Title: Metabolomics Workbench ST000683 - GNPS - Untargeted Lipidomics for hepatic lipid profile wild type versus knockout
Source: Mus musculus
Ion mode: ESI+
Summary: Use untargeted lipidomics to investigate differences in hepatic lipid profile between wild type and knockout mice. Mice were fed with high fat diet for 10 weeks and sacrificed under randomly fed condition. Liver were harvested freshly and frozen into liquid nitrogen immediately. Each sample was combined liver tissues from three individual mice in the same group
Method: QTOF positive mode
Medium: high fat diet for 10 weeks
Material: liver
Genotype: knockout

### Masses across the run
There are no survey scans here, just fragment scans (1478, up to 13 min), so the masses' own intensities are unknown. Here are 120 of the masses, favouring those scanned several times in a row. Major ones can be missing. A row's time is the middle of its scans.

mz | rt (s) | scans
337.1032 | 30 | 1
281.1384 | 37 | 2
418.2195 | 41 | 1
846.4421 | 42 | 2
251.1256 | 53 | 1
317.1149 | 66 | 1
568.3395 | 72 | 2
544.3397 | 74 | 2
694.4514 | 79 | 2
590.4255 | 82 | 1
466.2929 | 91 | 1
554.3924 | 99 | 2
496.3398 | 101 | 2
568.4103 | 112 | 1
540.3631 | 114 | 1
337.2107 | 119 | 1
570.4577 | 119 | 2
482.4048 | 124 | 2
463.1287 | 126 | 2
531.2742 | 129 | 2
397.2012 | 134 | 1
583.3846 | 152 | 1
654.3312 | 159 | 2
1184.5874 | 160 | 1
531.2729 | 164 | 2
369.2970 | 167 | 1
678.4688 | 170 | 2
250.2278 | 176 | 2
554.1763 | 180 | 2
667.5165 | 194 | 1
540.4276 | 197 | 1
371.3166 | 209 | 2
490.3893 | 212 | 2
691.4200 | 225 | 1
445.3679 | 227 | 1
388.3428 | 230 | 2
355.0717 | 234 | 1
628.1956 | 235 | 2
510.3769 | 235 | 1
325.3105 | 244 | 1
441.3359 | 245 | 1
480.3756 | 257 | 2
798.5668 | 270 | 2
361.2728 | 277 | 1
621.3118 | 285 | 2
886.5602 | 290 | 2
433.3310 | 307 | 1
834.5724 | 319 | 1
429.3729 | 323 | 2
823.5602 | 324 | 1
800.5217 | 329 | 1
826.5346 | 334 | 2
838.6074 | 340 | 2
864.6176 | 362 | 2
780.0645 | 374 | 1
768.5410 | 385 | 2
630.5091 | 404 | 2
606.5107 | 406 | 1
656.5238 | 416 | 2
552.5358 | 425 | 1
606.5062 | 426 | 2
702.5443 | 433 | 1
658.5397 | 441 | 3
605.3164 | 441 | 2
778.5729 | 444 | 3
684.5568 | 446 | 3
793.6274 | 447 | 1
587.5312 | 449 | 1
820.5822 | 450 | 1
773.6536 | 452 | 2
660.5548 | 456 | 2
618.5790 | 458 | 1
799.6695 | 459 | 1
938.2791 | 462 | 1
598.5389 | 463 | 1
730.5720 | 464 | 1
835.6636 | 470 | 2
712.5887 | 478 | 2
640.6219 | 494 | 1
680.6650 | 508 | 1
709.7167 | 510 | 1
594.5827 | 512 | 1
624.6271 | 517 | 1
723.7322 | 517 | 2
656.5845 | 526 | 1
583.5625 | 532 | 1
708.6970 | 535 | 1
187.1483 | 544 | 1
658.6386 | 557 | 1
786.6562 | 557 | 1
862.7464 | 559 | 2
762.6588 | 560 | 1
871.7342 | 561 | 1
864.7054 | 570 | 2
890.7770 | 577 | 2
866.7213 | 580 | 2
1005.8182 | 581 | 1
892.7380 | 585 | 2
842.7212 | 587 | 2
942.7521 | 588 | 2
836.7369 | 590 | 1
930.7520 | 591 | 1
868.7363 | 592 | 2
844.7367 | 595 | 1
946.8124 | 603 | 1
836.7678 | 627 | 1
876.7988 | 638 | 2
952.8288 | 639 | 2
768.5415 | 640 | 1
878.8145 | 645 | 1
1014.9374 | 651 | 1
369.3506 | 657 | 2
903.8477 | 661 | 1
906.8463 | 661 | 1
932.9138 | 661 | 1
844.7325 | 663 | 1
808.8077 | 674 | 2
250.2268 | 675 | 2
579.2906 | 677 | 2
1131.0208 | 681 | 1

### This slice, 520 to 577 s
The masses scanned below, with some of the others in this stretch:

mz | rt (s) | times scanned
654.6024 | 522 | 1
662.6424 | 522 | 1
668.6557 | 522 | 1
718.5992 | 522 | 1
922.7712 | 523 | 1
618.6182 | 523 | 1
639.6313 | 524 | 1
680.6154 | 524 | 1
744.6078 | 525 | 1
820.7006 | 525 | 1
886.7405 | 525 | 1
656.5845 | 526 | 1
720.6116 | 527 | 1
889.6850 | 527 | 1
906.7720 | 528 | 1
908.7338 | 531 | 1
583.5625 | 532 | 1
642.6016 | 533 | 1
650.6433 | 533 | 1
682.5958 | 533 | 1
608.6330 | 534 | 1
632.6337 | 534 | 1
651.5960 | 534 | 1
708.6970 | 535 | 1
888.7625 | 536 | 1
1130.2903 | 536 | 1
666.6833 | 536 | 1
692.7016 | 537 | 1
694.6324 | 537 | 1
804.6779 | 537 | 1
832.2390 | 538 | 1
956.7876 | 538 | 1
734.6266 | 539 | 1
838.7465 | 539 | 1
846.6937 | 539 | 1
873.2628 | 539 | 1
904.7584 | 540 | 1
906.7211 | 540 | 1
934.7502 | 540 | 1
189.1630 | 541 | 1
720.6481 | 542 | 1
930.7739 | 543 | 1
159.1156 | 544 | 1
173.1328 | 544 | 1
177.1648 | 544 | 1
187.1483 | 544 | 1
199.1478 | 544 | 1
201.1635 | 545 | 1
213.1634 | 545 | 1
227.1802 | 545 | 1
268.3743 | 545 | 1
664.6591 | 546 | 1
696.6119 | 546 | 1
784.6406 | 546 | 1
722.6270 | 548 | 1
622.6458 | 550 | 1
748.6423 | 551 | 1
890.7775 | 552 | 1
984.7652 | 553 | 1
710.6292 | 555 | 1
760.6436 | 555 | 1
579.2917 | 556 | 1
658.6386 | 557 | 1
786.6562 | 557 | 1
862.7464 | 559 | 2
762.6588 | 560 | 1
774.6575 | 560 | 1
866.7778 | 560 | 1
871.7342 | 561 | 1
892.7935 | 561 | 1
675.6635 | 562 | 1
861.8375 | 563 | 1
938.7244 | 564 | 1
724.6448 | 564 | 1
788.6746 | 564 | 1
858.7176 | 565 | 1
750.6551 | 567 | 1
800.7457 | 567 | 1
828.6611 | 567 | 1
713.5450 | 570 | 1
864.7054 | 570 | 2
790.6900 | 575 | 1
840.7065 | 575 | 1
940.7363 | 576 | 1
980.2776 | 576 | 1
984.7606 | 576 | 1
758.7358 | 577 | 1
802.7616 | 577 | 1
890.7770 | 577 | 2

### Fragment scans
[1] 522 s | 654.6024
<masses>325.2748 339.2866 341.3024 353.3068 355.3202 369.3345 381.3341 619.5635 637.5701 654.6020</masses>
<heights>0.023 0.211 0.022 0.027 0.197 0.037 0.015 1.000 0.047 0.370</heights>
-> Fragments are those of a diacylglycerol. Mass fits DG 18:1_19:0, C40H76O5, as [M+NH4]+.
Assigned peaks: 339.2866: C21H39O3+ | 355.3202: C22H43O3+ | 619.5635: C40H75O4+ (loss of H2O + NH3) | 654.6020: C40H80NO5+ (precursor)

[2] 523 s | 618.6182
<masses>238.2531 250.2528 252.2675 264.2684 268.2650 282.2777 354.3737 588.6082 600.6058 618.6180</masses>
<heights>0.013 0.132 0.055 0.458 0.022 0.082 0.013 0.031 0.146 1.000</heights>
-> The ion is C41H80NO2+. Estimated probability 1.00. Likely class: Sphingolipids.
Assigned peaks: 250.2528: C17H32N+ | 252.2675: C17H34N+ | 264.2684: C18H34N+ | 268.2650: C17H34NO+ | 282.2777: C18H36NO+ | 588.6082: C40H78NO+ (loss of CH2O) | 600.6058: C41H78NO+ (loss of H2O) | 618.6180: C41H80NO2+ (precursor)

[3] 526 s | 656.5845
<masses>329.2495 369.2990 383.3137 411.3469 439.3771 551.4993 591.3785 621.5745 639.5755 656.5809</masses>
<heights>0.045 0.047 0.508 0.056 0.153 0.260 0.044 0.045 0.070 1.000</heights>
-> Level 3: TG 36:0 | C39H74O6 | [M+NH4]+.
Assigned peaks: 329.2495: C22H33O2+ | 369.2990: C22H41O4+ | 383.3137: C23H43O4+ | 411.3469: C25H47O4+ | 439.3771: C27H51O4+ | 551.4993: C35H67O4+ (loss of C4H11NO2) | 656.5809: C39H78NO6+ (precursor)

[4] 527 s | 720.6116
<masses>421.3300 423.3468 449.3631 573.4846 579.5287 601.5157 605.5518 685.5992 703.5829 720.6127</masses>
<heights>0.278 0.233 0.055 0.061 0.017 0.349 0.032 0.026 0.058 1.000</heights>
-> Level 3: TG 41:3 | C44H78O6 | [M+NH4]+.
Assigned peaks: 421.3300: C26H45O4+ | 423.3468: C26H47O4+ | 449.3631: C28H49O4+ | 573.4846: C37H65O4+ (loss of C7H17NO2) | 601.5157: C39H69O4+ (loss of C5H13NO2) | 605.5518: C39H73O4+ (loss of C5H9NO2) | 703.5829: C44H79O6+ (loss of NH3) | 720.6127: C44H82NO6+ (precursor)

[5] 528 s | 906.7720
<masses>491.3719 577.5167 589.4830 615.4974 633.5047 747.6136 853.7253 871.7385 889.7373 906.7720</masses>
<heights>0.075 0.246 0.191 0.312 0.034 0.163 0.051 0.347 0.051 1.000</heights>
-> Ion formula probably C55H104NO8+.
Assigned peaks: 491.3719: C30H51O5+ | 577.5167: C37H69O4+ | 589.4830: C37H65O5+ | 633.5047: C39H69O6+ | 747.6136: C46H83O7+ (loss of C9H21NO) | 853.7253: C55H97O6+ (loss of 2 H2O + NH3) | 871.7385: C55H99O7+ (loss of H2O + NH3) | 906.7720: C55H104NO8+ (precursor)

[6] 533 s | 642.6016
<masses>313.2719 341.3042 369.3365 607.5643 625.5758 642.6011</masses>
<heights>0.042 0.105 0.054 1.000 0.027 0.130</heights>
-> Ion formula probably C39H80NO5+.
Assigned peaks: 313.2719: C19H37O3+ | 341.3042: C21H41O3+ | 369.3365: C23H45O3+ | 607.5643: C39H75O4+ (loss of H2O + NH3) | 642.6011: C39H80NO5+ (precursor)

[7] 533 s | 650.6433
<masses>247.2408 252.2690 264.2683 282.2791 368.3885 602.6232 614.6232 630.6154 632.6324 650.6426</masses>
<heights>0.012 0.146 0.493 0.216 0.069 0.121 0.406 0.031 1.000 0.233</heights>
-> Level 3: Cer 18:1;O2/24:0 | C42H83NO3 | [M+H]+.
Assigned peaks: 252.2690: C17H34N+ | 264.2683: C18H34N+ | 282.2791: C18H36NO+ | 368.3885: C24H50NO+ | 602.6232: C41H80NO+ (loss of CH4O2) | 614.6232: C42H80NO+ (loss of 2 H2O) | 632.6324: C42H82NO2+ (loss of H2O) | 650.6426: C42H84NO3+ (precursor)

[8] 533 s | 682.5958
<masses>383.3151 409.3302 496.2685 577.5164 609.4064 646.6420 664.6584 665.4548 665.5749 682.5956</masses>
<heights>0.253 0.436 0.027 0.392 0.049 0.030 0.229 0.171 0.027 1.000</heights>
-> Ion C41H80NO6+, likely [M+NH4]+ of C41H76O6; structure open. Estimated probability 0.95. Likely class: Glycerolipids.
Assigned peaks: 383.3151: C23H43O4+ | 409.3302: C25H45O4+ | 577.5164: C37H69O4+ (loss of C4H11NO2) | 665.5749: C41H77O6+ (loss of NH3) | 682.5956: C41H80NO6+ (precursor)

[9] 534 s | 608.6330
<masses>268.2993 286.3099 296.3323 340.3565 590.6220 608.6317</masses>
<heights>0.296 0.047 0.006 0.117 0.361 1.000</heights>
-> Ion C40H82NO2+, likely [M+H]+ of C40H81NO2; structure open. Estimated probability 1.00. Likely class: Fatty Acyls.
Assigned peaks: 268.2993: C18H38N+ | 286.3099: C18H40NO+ | 340.3565: C22H46NO+ | 590.6220: C40H80NO+ (loss of H2O) | 608.6317: C40H82NO2+ (precursor)

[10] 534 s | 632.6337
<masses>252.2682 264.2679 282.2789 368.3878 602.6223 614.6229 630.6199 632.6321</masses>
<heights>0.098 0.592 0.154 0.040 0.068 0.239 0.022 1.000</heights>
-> Appears at about the same time as scan 7, and the two masses fit one molecule, C42H83NO3, as [M+H]+ there and [M+H-H2O]+ here. The ion is then C42H82NO2+.
Assigned peaks: 252.2682: C17H34N+ | 264.2679: C18H34N+ | 282.2789: C18H36NO+ | 368.3878: C24H50NO+ | 602.6223: C41H80NO+ (loss of CH2O) | 614.6229: C42H80NO+ (loss of H2O) | 632.6321: C42H82NO2+ (precursor)

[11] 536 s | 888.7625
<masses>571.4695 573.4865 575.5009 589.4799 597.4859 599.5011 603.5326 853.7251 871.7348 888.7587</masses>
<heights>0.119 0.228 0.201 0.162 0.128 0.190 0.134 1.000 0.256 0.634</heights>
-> Ion C55H102NO7+, likely [M+NH4]+ of C55H98O7; structure open. Estimated probability 0.97. Likely class: Glycerolipids.
Assigned peaks: 571.4695: C37H63O4+ | 573.4865: C37H65O4+ | 575.5009: C37H67O4+ | 589.4799: C37H65O5+ | 599.5011: C39H67O4+ | 603.5326: C39H71O4+ | 853.7251: C55H97O6+ (loss of H2O + NH3) | 871.7348: C55H99O7+ (loss of NH3) | 888.7587: C55H102NO7+ (precursor)

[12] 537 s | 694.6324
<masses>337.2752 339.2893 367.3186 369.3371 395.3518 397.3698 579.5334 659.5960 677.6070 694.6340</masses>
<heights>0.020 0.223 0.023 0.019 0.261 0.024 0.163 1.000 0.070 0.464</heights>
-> The fragments point to diacylglycerol: DG 18:1_22:1, C43H80O5, [M+NH4]+.
Assigned peaks: 339.2893: C21H39O3+ | 395.3518: C25H47O3+ | 579.5334: C37H71O4+ (loss of C6H13NO) | 659.5960: C43H79O4+ (loss of H2O + NH3) | 677.6070: C43H81O5+ (loss of NH3) | 694.6340: C43H84NO5+ (precursor)

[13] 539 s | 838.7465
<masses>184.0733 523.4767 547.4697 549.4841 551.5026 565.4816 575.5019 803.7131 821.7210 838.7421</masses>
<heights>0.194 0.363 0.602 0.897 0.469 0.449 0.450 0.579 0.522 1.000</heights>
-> Ion C51H100NO7+, likely [M+NH4]+ of C51H96O7; structure open. Estimated probability 0.90. Likely class: Glycerolipids.
Assigned peaks: 549.4841: C35H65O4+ | 551.5026: C35H67O4+ | 565.4816: C35H65O5+ | 803.7131: C51H95O6+ (loss of H2O + NH3) | 821.7210: C51H97O7+ (loss of NH3) | 838.7421: C51H100NO7+ (precursor)

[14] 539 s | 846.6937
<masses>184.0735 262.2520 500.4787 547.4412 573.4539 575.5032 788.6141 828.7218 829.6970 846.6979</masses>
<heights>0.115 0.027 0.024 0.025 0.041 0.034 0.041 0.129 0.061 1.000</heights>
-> Fragments are those of a phosphatidylcholine. Mass fits PC 40:0, C48H96NO8P, as [M+H]+.
Assigned peaks: 184.0735: C5H15NO4P+ | 262.2520: C18H32N+ | 788.6141: C44H87NO8P+ (loss of C4H10) | 846.6979: C48H97NO8P+ (precursor)

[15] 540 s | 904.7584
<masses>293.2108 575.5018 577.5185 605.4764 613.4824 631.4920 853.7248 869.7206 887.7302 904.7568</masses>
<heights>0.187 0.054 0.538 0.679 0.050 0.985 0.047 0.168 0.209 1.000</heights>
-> C55H98O8, [M+NH4]+: TG 52:4;O2 or an isomer (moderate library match). Belongs to triacylglycerol.
Assigned peaks: 293.2108: C18H29O3+ | 577.5185: C37H69O4+ | 605.4764: C37H65O6+ | 631.4920: C39H67O6+ | 887.7302: C55H99O8+ (loss of NH3) | 904.7568: C55H102NO8+ (precursor)

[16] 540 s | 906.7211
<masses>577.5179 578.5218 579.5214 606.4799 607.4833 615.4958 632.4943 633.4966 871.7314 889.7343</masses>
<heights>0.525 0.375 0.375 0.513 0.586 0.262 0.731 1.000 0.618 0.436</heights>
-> Ion formula probably C55H97NNaO7+. This ion alone may not settle the call. Estimated probability 0.89.

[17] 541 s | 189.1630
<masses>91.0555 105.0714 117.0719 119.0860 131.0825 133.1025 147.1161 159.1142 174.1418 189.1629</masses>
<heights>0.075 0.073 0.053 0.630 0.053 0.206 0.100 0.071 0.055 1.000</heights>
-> The ion is C14H21+. Estimated probability 1.00.
Assigned peaks: 91.0555: C7H7+ (loss of C7H14) | 119.0860: C9H11+ (loss of C5H10) | 133.1025: C10H13+ (loss of C4H8) | 147.1161: C11H15+ (loss of C3H6) | 189.1629: C14H21+ (precursor)

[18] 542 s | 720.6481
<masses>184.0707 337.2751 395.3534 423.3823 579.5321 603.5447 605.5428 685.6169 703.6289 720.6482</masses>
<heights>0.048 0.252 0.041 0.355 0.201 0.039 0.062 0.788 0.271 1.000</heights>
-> DG 18:2_24:1, C45H82O5, [M+NH4]+; diacylglycerol by its class-specific fragments. Chain lengths come from the fragments; sn-positions and double-bond positions are open.
Assigned peaks: 337.2751: C21H37O3+ | 395.3534: C25H47O3+ | 423.3823: C27H51O3+ | 579.5321: C37H71O4+ (loss of C8H15NO) | 603.5447: C43H71O+ | 685.6169: C45H81O4+ (loss of H2O + NH3) | 703.6289: C45H83O5+ (loss of NH3) | 720.6482: C45H86NO5+ (precursor)

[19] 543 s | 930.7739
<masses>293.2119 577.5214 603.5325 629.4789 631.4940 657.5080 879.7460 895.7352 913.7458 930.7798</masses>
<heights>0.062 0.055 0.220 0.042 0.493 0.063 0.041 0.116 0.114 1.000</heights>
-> Ion formula probably C57H104NO8+.
Assigned peaks: 293.2119: C18H29O3+ | 577.5214: C37H69O4+ | 603.5325: C39H71O4+ | 629.4789: C39H65O6+ | 631.4940: C39H67O6+ | 657.5080: C41H69O6+ | 895.7352: C57H99O7+ (loss of H2O + NH3) | 913.7458: C57H101O8+ (loss of NH3) | 930.7798: C57H104NO8+ (precursor)

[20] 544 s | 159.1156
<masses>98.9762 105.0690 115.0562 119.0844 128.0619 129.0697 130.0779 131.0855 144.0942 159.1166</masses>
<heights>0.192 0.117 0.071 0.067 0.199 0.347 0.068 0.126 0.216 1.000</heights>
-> The ion is C12H15+. Estimated probability 1.00.
Assigned peaks: 105.0690: C8H9+ (loss of C4H6) | 119.0844: C9H11+ (loss of C3H4) | 129.0697: C10H9+ (loss of C2H6) | 131.0855: C10H11+ (loss of C2H4) | 159.1166: C12H15+ (precursor)

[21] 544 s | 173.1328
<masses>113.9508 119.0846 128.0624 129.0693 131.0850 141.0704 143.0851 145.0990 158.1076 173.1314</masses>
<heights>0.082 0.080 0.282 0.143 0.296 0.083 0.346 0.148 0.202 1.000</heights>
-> The ion is C13H17+. Estimated probability 0.99.
Structure candidates, most likely first: 1,1,6-Trimethyl-1,2-dihydronaphthalene, Cc1ccc2c(c1)C=CCC2(C)C as [M+H]+ 9% | 4,6,7-trimethyl-1,2,3,4-tetrahydronaphthalen-1-ol, Cc1cc2c(cc1C)C(O)CCC2C as [M+H-H2O]+ 5% | not listed 86%
Assigned peaks: 119.0846: C9H11+ (loss of C4H6) | 129.0693: C10H9+ (loss of C3H8) | 131.0850: C10H11+ (loss of C3H6) | 143.0851: C11H11+ (loss of C2H6) | 173.1314: C13H17+ (precursor)

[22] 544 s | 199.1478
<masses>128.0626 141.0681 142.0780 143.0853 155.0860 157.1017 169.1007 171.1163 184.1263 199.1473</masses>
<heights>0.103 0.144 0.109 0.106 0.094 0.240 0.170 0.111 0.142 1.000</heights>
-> The ion is C15H19+. Estimated probability 1.00.
Assigned peaks: 143.0853: C11H11+ (loss of C4H8) | 155.0860: C12H11+ (loss of C3H8) | 157.1017: C12H13+ (loss of C3H6) | 169.1007: C13H13+ (loss of C2H6) | 171.1163: C13H15+ (loss of C2H4) | 199.1473: C15H19+ (precursor)

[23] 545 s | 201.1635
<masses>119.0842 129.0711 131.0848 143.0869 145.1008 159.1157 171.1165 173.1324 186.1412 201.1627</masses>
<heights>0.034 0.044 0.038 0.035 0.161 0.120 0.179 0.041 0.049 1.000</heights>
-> The ion is C15H21+. Estimated probability 1.00.
Assigned peaks: 119.0842: C9H11+ (loss of C6H10) | 129.0711: C10H9+ (loss of C5H12) | 131.0848: C10H11+ (loss of C5H10) | 145.1008: C11H13+ (loss of C4H8) | 159.1157: C12H15+ (loss of C3H6) | 171.1165: C13H15+ (loss of C2H6) | 173.1324: C13H17+ (loss of C2H4) | 201.1627: C15H21+ (precursor)

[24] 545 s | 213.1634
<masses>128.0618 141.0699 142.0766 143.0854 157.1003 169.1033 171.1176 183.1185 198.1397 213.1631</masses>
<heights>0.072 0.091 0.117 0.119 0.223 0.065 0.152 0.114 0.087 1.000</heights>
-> The ion is C16H21+. Estimated probability 1.00.
Assigned peaks: 141.0699: C11H9+ (loss of C5H12) | 143.0854: C11H11+ (loss of C5H10) | 157.1003: C12H13+ (loss of C4H8) | 171.1176: C13H15+ (loss of C3H6) | 213.1631: C16H21+ (precursor)

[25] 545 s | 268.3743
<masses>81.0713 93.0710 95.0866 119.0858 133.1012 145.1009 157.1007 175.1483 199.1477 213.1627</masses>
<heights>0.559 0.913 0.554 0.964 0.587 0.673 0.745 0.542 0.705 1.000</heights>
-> Unassigned.

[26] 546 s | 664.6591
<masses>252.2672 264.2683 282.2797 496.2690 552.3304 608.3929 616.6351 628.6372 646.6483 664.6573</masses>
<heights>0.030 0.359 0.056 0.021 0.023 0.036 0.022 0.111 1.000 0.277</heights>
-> [M+H]+ of Cer 18:1;O2/25:0, C43H85NO3 (rule-based lipid annotation).
Assigned peaks: 264.2683: C18H34N+ | 282.2797: C18H36NO+ | 628.6372: C43H82NO+ (loss of 2 H2O) | 646.6483: C43H84NO2+ (loss of H2O) | 664.6573: C43H86NO3+ (precursor)

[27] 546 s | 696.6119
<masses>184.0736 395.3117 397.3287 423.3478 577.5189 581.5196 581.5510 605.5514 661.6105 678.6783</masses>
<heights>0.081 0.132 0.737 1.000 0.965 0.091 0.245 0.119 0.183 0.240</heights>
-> Ion formula probably C42H82NO6+.
Assigned peaks: 397.3287: C24H45O4+ | 423.3478: C26H47O4+ | 577.5189: C37H69O4+ (loss of C5H13NO2) | 581.5510: C37H73O4+ (loss of C5H9NO2) | 605.5514: C39H73O4+ (loss of C3H9NO2)

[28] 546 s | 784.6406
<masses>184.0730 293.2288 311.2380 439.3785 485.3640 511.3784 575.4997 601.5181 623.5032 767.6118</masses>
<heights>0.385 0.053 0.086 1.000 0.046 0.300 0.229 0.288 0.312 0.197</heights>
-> Lipid: TG 46:6 (C49H82O6, [M+NH4]+).
Assigned peaks: 293.2288: C22H29+ | 311.2380: C22H31O+ | 439.3785: C27H51O4+ | 485.3640: C31H49O4+ | 511.3784: C33H51O4+ | 575.4997: C37H67O4+ | 601.5181: C39H69O4+ (loss of C10H17NO2) | 623.5032: C41H67O4+ (loss of C8H19NO2) | 767.6118: C49H83O6+ (loss of NH3)

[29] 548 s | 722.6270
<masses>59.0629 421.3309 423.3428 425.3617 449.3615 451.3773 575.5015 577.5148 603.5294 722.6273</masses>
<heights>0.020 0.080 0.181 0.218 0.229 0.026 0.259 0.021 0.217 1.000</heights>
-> Level 3: TG 41:2 | C44H80O6 | [M+NH4]+.
Assigned peaks: 421.3309: C26H45O4+ | 425.3617: C26H49O4+ | 449.3615: C28H49O4+ | 451.3773: C28H51O4+ | 575.5015: C37H67O4+ (loss of C7H17NO2) | 577.5148: C37H69O4+ (loss of C7H15NO2) | 603.5294: C39H71O4+ (loss of C5H13NO2) | 722.6273: C44H84NO6+ (precursor)

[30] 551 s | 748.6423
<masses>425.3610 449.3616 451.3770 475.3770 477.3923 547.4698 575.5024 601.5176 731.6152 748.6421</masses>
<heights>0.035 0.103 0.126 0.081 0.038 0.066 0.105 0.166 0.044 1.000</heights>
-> Level 3: TG 43:3 | C46H82O6 | [M+NH4]+.
Assigned peaks: 425.3610: C26H49O4+ | 449.3616: C28H49O4+ | 451.3770: C28H51O4+ | 475.3770: C30H51O4+ | 477.3923: C30H53O4+ | 547.4698: C35H63O4+ | 575.5024: C37H67O4+ (loss of C9H19NO2) | 601.5176: C39H69O4+ (loss of C7H17NO2) | 731.6152: C46H83O6+ (loss of NH3) | 748.6421: C46H86NO6+ (precursor)

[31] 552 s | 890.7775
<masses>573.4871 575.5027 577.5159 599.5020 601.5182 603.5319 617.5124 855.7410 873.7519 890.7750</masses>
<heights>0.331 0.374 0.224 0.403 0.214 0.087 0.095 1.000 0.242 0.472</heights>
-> Ion C55H104NO7+, likely [M+NH4]+ of C55H100O7; structure open. Estimated probability 0.99. Likely class: Glycerolipids.
Assigned peaks: 573.4871: C37H65O4+ | 575.5027: C37H67O4+ | 577.5159: C37H69O4+ | 601.5182: C39H69O4+ | 603.5319: C39H71O4+ | 617.5124: C39H69O5+ | 855.7410: C55H99O6+ (loss of H2O + NH3) | 873.7519: C55H101O7+ (loss of NH3) | 890.7750: C55H104NO7+ (precursor)

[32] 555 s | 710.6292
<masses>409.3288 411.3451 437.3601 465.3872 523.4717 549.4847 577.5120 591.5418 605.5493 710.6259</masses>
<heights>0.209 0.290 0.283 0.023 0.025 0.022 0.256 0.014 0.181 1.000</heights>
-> Ion C43H84NO6+, likely [M+NH4]+ of C43H80O6; structure open. Estimated probability 0.99. Likely class: Glycerolipids.
Assigned peaks: 409.3288: C25H45O4+ | 411.3451: C25H47O4+ | 437.3601: C27H49O4+ | 523.4717: C33H63O4+ (loss of C10H21NO2) | 549.4847: C35H65O4+ (loss of C8H19NO2) | 605.5493: C39H73O4+ (loss of C4H11NO2) | 710.6259: C43H84NO6+ (precursor)

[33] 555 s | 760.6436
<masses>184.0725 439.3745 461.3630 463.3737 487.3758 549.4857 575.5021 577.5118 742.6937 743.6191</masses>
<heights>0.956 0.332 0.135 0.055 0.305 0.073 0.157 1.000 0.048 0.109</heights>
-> Level 3: TG 44:4 | C47H82O6 | [M+NH4]+.
Assigned peaks: 439.3745: C27H51O4+ | 461.3630: C29H49O4+ | 487.3758: C31H51O4+ | 549.4857: C35H65O4+ | 575.5021: C37H67O4+ (loss of C10H19NO2) | 743.6191: C47H83O6+ (loss of NH3)

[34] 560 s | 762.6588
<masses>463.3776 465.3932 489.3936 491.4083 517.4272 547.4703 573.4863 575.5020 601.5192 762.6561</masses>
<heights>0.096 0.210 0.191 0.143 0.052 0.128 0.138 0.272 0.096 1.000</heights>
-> Level 3: TG 44:3 | C47H84O6 | [M+NH4]+.
Assigned peaks: 463.3776: C29H51O4+ | 465.3932: C29H53O4+ | 489.3936: C31H53O4+ | 491.4083: C31H55O4+ | 517.4272: C33H57O4+ | 547.4703: C35H63O4+ | 573.4863: C37H65O4+ (loss of C10H23NO2) | 575.5020: C37H67O4+ (loss of C10H21NO2) | 601.5192: C39H69O4+ (loss of C8H19NO2) | 762.6561: C47H88NO6+ (precursor)

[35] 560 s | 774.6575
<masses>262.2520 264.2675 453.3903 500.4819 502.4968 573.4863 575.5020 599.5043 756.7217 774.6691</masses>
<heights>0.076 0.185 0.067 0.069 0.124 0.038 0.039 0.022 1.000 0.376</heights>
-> Ion formula probably C48H88NO6+. Much of the strong signal is not assigned to this ion.

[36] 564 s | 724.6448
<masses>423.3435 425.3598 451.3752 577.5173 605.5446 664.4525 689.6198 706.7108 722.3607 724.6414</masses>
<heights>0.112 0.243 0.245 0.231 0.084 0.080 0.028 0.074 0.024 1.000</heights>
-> Level 3: TG 41:1 | C44H82O6 | [M+NH4]+.
Assigned peaks: 423.3435: C26H47O4+ | 425.3598: C26H49O4+ | 451.3752: C28H51O4+ | 577.5173: C37H69O4+ (loss of C7H17NO2) | 724.6414: C44H86NO6+ (precursor)

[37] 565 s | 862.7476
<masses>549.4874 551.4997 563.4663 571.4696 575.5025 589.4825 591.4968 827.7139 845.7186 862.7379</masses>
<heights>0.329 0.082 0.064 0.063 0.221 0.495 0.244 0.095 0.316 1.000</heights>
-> Precursor loses NH3 to 845.7186, H2O + NH3 to 827.7139.

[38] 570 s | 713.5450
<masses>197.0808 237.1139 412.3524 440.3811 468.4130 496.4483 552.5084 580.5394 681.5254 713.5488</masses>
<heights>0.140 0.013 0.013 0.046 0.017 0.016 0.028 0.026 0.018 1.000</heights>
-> Ion formula probably C48H73O4+. Estimated probability 0.59.
Assigned peaks: 197.0808: C10H13O4+ | 237.1139: C13H17O4+ | 681.5254: C47H69O3+ (loss of CH4O) | 713.5488: C48H73O4+ (precursor)

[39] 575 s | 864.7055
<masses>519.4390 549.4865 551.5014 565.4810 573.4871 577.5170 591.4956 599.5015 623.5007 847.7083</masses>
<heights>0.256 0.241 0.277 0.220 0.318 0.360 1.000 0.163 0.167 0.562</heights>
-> The ion is C55H94NO6+. Estimated probability 0.99. Likely class: Glycerolipids.
Assigned peaks: 519.4390: C33H59O4+ | 549.4865: C35H65O4+ | 551.5014: C35H67O4+ | 565.4810: C35H65O5+ | 573.4871: C37H65O4+ | 577.5170: C37H69O4+ | 591.4956: C37H67O5+ | 599.5015: C39H67O4+ | 623.5007: C41H67O4+

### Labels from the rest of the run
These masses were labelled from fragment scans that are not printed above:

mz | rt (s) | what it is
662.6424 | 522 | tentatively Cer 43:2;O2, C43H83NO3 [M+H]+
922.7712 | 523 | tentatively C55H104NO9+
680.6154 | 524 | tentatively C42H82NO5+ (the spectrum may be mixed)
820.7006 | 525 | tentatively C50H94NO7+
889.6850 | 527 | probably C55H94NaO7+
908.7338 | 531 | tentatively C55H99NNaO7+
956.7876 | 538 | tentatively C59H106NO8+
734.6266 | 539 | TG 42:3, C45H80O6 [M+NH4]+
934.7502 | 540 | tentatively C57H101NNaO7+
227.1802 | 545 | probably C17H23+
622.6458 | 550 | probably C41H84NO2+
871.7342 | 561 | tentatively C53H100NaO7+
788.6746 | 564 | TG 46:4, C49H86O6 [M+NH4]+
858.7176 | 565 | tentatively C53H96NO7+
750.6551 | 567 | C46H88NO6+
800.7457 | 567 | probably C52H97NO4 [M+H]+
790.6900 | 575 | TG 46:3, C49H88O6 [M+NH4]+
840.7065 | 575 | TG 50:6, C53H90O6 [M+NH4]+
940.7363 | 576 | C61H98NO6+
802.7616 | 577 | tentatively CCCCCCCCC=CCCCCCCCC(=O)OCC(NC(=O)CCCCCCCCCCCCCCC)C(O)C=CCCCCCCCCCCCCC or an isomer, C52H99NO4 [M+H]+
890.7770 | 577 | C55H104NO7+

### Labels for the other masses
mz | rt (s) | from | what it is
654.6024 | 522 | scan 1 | DG 18:1_19:0, C40H76O5 [M+NH4]+
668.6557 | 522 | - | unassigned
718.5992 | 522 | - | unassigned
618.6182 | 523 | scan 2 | C41H80NO2+
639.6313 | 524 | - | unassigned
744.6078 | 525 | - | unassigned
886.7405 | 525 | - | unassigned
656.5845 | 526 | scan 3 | TG 36:0, C39H74O6 [M+NH4]+
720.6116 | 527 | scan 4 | TG 41:3, C44H78O6 [M+NH4]+
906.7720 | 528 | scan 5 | tentatively C55H104NO8+
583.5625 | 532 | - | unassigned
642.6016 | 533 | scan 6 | tentatively C39H80NO5+
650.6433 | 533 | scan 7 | Cer 18:1;O2/24:0, C42H83NO3 [M+H]+
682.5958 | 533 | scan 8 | probably C41H76O6 [M+NH4]+
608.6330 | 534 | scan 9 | probably C40H81NO2 [M+H]+
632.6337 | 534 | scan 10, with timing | probably [M+H-H2O]+ of the molecule that gives 650.6433 (Cer 18:1;O2/24:0)
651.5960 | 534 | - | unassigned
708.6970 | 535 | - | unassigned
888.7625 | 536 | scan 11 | probably C55H98O7 [M+NH4]+
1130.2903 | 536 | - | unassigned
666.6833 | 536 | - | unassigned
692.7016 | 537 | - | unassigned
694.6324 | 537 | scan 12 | DG 18:1_22:1, C43H80O5 [M+NH4]+
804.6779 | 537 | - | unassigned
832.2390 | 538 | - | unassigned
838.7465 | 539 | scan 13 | probably C51H96O7 [M+NH4]+
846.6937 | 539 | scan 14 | PC 40:0, C48H96NO8P [M+H]+
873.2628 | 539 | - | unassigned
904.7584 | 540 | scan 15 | tentatively TG 52:4;O2 or an isomer, C55H98O8 [M+NH4]+
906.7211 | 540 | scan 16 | tentatively C55H97NNaO7+
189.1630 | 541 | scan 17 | C14H21+
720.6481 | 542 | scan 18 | DG 18:2_24:1, C45H82O5 [M+NH4]+
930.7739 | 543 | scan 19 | tentatively C57H104NO8+
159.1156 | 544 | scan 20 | C12H15+
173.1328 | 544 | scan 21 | C13H17+
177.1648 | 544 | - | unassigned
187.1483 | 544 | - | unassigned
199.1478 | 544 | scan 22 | C15H19+
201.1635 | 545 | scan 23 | C15H21+
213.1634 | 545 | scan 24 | C16H21+
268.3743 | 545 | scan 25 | unassigned
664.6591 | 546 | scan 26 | Cer 18:1;O2/25:0, C43H85NO3 [M+H]+
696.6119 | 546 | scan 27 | tentatively C42H82NO6+
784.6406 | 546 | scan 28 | TG 46:6, C49H82O6 [M+NH4]+
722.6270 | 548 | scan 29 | TG 41:2, C44H80O6 [M+NH4]+
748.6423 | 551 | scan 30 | TG 43:3, C46H82O6 [M+NH4]+
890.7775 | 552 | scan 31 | probably C55H100O7 [M+NH4]+
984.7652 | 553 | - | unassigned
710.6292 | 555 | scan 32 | probably C43H80O6 [M+NH4]+
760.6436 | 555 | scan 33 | TG 44:4, C47H82O6 [M+NH4]+
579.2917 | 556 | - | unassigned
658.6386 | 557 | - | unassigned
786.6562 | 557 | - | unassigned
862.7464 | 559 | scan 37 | unassigned
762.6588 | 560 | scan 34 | TG 44:3, C47H84O6 [M+NH4]+
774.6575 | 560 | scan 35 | tentatively C48H88NO6+ (the spectrum may be mixed)
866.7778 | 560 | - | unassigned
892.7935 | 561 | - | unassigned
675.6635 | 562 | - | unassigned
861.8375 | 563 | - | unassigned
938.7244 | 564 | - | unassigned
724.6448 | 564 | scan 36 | TG 41:1, C44H82O6 [M+NH4]+
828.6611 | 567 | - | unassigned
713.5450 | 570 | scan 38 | tentatively C48H73O4+
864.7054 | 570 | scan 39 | C55H94NO6+
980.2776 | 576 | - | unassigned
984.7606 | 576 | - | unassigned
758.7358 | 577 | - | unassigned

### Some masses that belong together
- At 533 s, 2 masses probably come from one molecule, Cer 18:1;O2/24:0 (C42H83NO3): 650.6433 [M+H]+ and 632.6337 [M+H-H2O]+.